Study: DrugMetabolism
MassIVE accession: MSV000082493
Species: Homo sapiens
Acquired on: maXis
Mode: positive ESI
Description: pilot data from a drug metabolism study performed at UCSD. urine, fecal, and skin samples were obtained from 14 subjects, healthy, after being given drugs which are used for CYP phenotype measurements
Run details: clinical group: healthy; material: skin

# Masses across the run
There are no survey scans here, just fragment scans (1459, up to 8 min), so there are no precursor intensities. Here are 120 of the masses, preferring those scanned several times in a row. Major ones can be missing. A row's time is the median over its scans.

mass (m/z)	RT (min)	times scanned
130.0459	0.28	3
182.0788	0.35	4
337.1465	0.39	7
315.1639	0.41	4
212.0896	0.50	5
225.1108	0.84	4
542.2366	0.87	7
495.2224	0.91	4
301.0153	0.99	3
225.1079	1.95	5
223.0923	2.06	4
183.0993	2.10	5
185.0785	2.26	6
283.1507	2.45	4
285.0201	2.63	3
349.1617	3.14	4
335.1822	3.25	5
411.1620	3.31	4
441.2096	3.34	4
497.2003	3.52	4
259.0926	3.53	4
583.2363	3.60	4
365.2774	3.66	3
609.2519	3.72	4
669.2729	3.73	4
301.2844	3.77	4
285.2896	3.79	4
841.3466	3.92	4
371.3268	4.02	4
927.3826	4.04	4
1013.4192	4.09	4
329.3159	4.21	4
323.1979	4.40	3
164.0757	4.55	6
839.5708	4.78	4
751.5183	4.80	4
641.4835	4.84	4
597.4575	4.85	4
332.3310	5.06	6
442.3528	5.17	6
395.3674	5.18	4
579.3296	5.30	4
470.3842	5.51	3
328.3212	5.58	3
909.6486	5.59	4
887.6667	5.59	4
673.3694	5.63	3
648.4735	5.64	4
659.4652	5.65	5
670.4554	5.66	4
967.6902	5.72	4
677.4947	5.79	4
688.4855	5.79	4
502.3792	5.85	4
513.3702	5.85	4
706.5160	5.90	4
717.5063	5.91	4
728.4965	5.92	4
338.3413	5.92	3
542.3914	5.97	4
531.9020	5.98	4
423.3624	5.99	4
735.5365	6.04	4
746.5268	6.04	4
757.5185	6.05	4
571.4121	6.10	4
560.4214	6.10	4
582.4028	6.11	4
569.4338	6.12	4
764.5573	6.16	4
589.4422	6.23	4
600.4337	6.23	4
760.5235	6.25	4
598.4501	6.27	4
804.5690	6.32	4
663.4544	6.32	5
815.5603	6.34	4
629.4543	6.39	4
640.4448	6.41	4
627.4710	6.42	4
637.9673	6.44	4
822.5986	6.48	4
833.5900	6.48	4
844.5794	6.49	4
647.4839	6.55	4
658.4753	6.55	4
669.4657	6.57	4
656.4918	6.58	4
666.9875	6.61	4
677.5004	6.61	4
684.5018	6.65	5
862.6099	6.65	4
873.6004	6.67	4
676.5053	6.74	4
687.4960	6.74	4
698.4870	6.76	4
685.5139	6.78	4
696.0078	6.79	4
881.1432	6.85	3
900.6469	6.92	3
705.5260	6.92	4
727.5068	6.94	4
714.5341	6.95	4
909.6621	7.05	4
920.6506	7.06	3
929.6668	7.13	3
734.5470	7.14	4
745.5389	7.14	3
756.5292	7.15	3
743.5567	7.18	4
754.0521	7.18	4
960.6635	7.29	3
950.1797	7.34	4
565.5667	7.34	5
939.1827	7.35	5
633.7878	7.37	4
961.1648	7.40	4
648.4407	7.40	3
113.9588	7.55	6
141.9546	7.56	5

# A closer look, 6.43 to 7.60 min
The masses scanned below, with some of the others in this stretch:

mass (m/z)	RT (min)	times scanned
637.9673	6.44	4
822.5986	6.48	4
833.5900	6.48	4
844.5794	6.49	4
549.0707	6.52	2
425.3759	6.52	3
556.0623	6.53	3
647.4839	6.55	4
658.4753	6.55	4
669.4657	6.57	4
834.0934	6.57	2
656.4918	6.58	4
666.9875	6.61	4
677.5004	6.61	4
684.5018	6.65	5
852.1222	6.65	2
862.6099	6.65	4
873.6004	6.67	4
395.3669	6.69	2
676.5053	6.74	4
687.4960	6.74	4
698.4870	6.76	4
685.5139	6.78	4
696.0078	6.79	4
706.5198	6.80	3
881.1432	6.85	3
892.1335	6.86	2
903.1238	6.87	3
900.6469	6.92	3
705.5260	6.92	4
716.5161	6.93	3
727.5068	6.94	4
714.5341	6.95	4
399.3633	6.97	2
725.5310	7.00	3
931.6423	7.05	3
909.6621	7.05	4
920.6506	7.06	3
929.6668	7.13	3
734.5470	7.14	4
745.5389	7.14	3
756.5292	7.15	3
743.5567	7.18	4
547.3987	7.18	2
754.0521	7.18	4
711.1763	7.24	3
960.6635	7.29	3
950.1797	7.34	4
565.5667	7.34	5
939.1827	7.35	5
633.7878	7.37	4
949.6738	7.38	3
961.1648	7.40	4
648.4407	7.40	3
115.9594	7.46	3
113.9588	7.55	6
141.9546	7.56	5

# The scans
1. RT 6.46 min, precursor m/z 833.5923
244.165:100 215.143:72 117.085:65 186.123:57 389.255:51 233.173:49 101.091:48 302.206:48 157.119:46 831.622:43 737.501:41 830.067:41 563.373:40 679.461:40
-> Best ion formula, uncertain: C48H83NO8P+. The selected precursor is its M+1 isotope peak.

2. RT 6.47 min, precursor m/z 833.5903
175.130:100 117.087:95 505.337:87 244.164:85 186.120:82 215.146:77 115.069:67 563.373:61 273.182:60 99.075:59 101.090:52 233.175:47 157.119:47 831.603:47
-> Best ion formula, uncertain: C48H83NO8P+. The selected precursor is its M+1 isotope peak.

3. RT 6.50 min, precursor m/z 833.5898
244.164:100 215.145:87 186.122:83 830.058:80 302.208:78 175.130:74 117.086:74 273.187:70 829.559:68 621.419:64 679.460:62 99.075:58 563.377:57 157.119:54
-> Best ion formula, uncertain: C48H83NO8P+. The selected precursor is its M+1 isotope peak.

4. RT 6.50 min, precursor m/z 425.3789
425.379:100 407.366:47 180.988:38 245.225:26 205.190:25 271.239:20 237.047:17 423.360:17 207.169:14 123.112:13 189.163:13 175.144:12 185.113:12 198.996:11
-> Best ion formula, uncertain: C30H49O+.

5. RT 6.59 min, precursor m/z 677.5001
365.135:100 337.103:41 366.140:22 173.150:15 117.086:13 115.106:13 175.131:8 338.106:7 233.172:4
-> Best ion formula, uncertain: C37H70N2NaO7+. A better scan would help confirm this.

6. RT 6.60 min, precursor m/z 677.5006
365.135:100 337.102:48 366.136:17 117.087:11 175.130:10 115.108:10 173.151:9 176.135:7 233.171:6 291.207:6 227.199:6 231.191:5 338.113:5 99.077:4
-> Best ion formula, uncertain: C37H70N2NaO7+. A better scan would help confirm this.

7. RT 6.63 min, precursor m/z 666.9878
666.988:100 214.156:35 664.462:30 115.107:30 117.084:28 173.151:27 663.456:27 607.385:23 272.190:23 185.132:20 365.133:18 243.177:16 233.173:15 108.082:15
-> Small ions: 108.082 C7H10N+.

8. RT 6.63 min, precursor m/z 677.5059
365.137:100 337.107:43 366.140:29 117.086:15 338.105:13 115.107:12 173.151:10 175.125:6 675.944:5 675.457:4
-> Best ion formula, uncertain: C37H70N2NaO7+. A better scan would help confirm this.

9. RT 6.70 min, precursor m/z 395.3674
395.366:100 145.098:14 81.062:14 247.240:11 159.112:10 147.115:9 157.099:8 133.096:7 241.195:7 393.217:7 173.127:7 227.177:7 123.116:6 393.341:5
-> Best ion formula, uncertain: C29H47+. A better scan would help confirm this.

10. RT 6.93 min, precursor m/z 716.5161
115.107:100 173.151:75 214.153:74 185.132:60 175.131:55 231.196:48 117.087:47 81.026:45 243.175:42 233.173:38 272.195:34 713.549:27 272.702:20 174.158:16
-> Best ion formula, uncertain: C35H74NO13+. This spectrum alone may not be enough to confirm it.

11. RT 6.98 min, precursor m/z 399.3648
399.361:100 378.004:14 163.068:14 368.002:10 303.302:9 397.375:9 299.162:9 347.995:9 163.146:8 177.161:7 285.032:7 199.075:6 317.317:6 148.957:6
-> Best ion formula, uncertain: C28H47O+. A better scan would help confirm this.

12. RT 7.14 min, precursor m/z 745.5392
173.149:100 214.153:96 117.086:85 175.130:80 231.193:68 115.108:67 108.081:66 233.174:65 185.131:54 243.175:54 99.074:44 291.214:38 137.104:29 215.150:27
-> Small ions: 108.081 C7H10N+.

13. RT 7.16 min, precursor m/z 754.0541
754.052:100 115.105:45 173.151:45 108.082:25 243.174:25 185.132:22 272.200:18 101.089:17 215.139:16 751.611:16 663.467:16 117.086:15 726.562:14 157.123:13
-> Small ions: 157.123 C9H17O2+, 108.082 C7H10N+.

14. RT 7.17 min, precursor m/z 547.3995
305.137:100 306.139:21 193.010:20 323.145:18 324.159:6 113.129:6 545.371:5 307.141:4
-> Tentatively Tris(2-ethylhexyl)trimellitate, CCCCC(CC)COC(=O)c1ccc(C(=O)OCC(CC)CCCC)c(C(=O)OCC(CC)CCCC)c1 or a related isomer (C33H54O6, [M+H]+). A better scan would help confirm this. (p = 0.54).
Peaks:
305.137: C17H21O5+
323.145: C17H23O6+
Ranked candidates for C33H54O6 [M+H]+:
0.34 Tris(2-ethylhexyl)trimellitate, CCCCC(CC)COC(=O)c1ccc(C(=O)OCC(CC)CCCC)c(C(=O)OCC(CC)CCCC)c1
0.15 trioctyl benzene-1,2,4-tricarboxylate, CCCCCCCCOC(=O)c1ccc(C(=O)OCCCCCCCC)c(C(=O)OCCCCCCCC)c1
0.04 CCCCCC(C)COC(=O)c1ccc(C(=O)OCCC(C)CCCC)c(C(=O)OCCCCC(C)CC)c1
0.04 tris(2-methylheptyl) benzene-1,2,4-tricarboxylate, CCCCCC(C)COC(=O)c1ccc(C(=O)OCC(C)CCCCC)c(C(=O)OCC(C)CCCCC)c1
0.03 trioctan-2-yl benzene-1,2,4-tricarboxylate, CCCCCCC(C)OC(=O)c1ccc(C(=O)OC(C)CCCCCC)c(C(=O)OC(C)CCCCCC)c1
0.40 none of these

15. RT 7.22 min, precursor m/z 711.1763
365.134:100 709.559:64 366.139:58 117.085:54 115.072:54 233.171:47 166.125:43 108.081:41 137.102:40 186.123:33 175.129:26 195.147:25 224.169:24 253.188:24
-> Small ions: 108.081 C7H10N+.

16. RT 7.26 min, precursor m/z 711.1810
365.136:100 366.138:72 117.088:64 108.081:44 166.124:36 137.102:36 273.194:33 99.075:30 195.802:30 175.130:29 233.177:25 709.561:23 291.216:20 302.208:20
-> Small ions: 166.124 C10H16NO+, 108.081 C7H10N+.

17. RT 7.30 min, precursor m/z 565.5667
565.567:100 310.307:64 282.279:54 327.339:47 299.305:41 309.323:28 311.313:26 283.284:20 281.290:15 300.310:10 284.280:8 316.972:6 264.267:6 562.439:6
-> Tentatively N-[2-(hexadecanoylamino)ethyl]octadecanamide, CCCCCCCCCCCCCCCCCC(=O)NCCNC(=O)CCCCCCCCCCCCCCC or a related isomer (C36H72N2O2, [M+H]+). (p = 0.70).
Peaks:
264.267: C18H34N+
282.279: C18H36NO+
299.305: C18H39N2O+
309.323: C20H41N2+
310.307: C20H40NO+
327.339: C20H43N2O+
565.567: C36H73N2O2+ (precursor)

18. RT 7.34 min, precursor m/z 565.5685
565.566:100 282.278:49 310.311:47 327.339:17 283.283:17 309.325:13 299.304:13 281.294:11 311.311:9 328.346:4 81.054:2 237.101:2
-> [M+H]+ of C36H72N2O2; probably N-[2-(hexadecanoylamino)ethyl]octadecanamide, CCCCCCCCCCCCCCCCCC(=O)NCCNC(=O)CCCCCCCCCCCCCCC or a near isomer. (p = 0.72).
Peaks:
281.294: C18H37N2+
282.278: C18H36NO+
299.304: C18H39N2O+
309.325: C20H41N2+
310.311: C20H40NO+
327.339: C20H43N2O+
565.566: C36H73N2O2+ (precursor)

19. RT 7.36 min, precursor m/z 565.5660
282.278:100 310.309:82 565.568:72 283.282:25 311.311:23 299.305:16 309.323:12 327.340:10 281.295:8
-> [M+H]+ of C36H72N2O2; probably N-[2-(hexadecanoylamino)ethyl]octadecanamide, CCCCCCCCCCCCCCCCCC(=O)NCCNC(=O)CCCCCCCCCCCCCCC or a near isomer. (p = 0.72).
Peaks:
281.295: C18H37N2+
282.278: C18H36NO+
299.305: C18H39N2O+
309.323: C20H41N2+
310.309: C20H40NO+
565.568: C36H73N2O2+ (precursor)

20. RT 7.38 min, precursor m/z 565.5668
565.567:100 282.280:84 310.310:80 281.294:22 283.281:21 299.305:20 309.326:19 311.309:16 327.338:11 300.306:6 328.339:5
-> [M+H]+ of C36H72N2O2; probably N-[2-(hexadecanoylamino)ethyl]octadecanamide, CCCCCCCCCCCCCCCCCC(=O)NCCNC(=O)CCCCCCCCCCCCCCC or a near isomer. (p = 0.72).
Peaks:
281.294: C18H37N2+
282.280: C18H36NO+
299.305: C18H39N2O+
309.326: C20H41N2+
310.310: C20H40NO+
327.338: C20H43N2O+
565.567: C36H73N2O2+ (precursor)

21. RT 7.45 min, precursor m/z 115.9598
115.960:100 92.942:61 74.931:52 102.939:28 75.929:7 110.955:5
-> Reads as inorganic or metal-containing ion. (p = 0.80)

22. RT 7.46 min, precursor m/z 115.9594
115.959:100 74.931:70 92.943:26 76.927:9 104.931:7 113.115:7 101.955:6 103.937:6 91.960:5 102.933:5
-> Reads as inorganic or metal-containing ion. (p = 0.80)

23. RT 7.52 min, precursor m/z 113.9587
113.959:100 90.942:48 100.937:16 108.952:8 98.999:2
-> Reads as inorganic or metal-containing ion. A better scan would help confirm this. (p = 0.73)

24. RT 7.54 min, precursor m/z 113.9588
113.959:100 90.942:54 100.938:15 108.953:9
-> Reads as inorganic or metal-containing ion. A better scan would help confirm this. (p = 0.67)

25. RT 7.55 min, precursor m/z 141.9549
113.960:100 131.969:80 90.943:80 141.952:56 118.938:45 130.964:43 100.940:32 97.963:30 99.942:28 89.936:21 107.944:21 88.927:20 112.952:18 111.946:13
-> Reads as inorganic or metal-containing ion. (p = 0.80)

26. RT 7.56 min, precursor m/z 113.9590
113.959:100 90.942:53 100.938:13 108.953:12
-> Reads as inorganic or metal-containing ion. A better scan would help confirm this. (p = 0.76)

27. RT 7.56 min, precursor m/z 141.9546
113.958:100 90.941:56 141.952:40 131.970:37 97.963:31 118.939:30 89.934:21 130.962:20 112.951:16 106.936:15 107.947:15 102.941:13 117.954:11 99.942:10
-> Reads as inorganic or metal-containing ion. (p = 0.80)

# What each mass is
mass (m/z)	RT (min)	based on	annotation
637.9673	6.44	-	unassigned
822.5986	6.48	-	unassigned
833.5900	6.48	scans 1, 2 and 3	perhaps an isotope peak of C48H83NO8P+
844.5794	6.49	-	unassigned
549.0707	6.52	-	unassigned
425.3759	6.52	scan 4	tentatively C30H49O+
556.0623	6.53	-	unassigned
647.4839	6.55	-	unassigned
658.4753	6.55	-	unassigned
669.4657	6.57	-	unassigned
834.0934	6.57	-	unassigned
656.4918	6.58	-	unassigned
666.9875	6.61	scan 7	unassigned
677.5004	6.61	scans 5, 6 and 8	tentatively C37H70N2NaO7+
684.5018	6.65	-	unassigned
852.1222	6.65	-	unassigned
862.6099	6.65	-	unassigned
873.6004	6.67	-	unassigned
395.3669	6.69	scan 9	tentatively C29H47+
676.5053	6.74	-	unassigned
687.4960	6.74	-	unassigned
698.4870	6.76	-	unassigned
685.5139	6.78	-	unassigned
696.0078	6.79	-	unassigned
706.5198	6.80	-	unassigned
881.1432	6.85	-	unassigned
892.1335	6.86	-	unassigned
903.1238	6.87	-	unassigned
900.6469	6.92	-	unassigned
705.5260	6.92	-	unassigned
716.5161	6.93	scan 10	tentatively C35H74NO13+
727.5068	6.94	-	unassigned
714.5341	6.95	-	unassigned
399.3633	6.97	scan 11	tentatively C28H47O+
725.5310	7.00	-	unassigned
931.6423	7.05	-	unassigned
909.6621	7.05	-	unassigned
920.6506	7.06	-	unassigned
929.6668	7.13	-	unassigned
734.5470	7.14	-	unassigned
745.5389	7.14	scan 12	unassigned
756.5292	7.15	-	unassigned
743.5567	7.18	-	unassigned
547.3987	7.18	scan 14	tentatively Tris(2-ethylhexyl)trimellitate or an isomer, C33H54O6 [M+H]+, usually a lab contaminant
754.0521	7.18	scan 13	unassigned
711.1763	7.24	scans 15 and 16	unassigned
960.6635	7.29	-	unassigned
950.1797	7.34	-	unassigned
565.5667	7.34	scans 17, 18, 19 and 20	likely N-[2-(hexadecanoylamino)ethyl]octadecanamide or an isomer, C36H72N2O2 [M+H]+, usually a lab contaminant
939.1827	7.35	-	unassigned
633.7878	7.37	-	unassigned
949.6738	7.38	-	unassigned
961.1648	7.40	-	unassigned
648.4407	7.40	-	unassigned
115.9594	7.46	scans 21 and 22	probably an inorganic or metal-containing ion
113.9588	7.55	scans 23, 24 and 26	probably an inorganic or metal-containing ion
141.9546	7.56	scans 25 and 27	probably an inorganic or metal-containing ion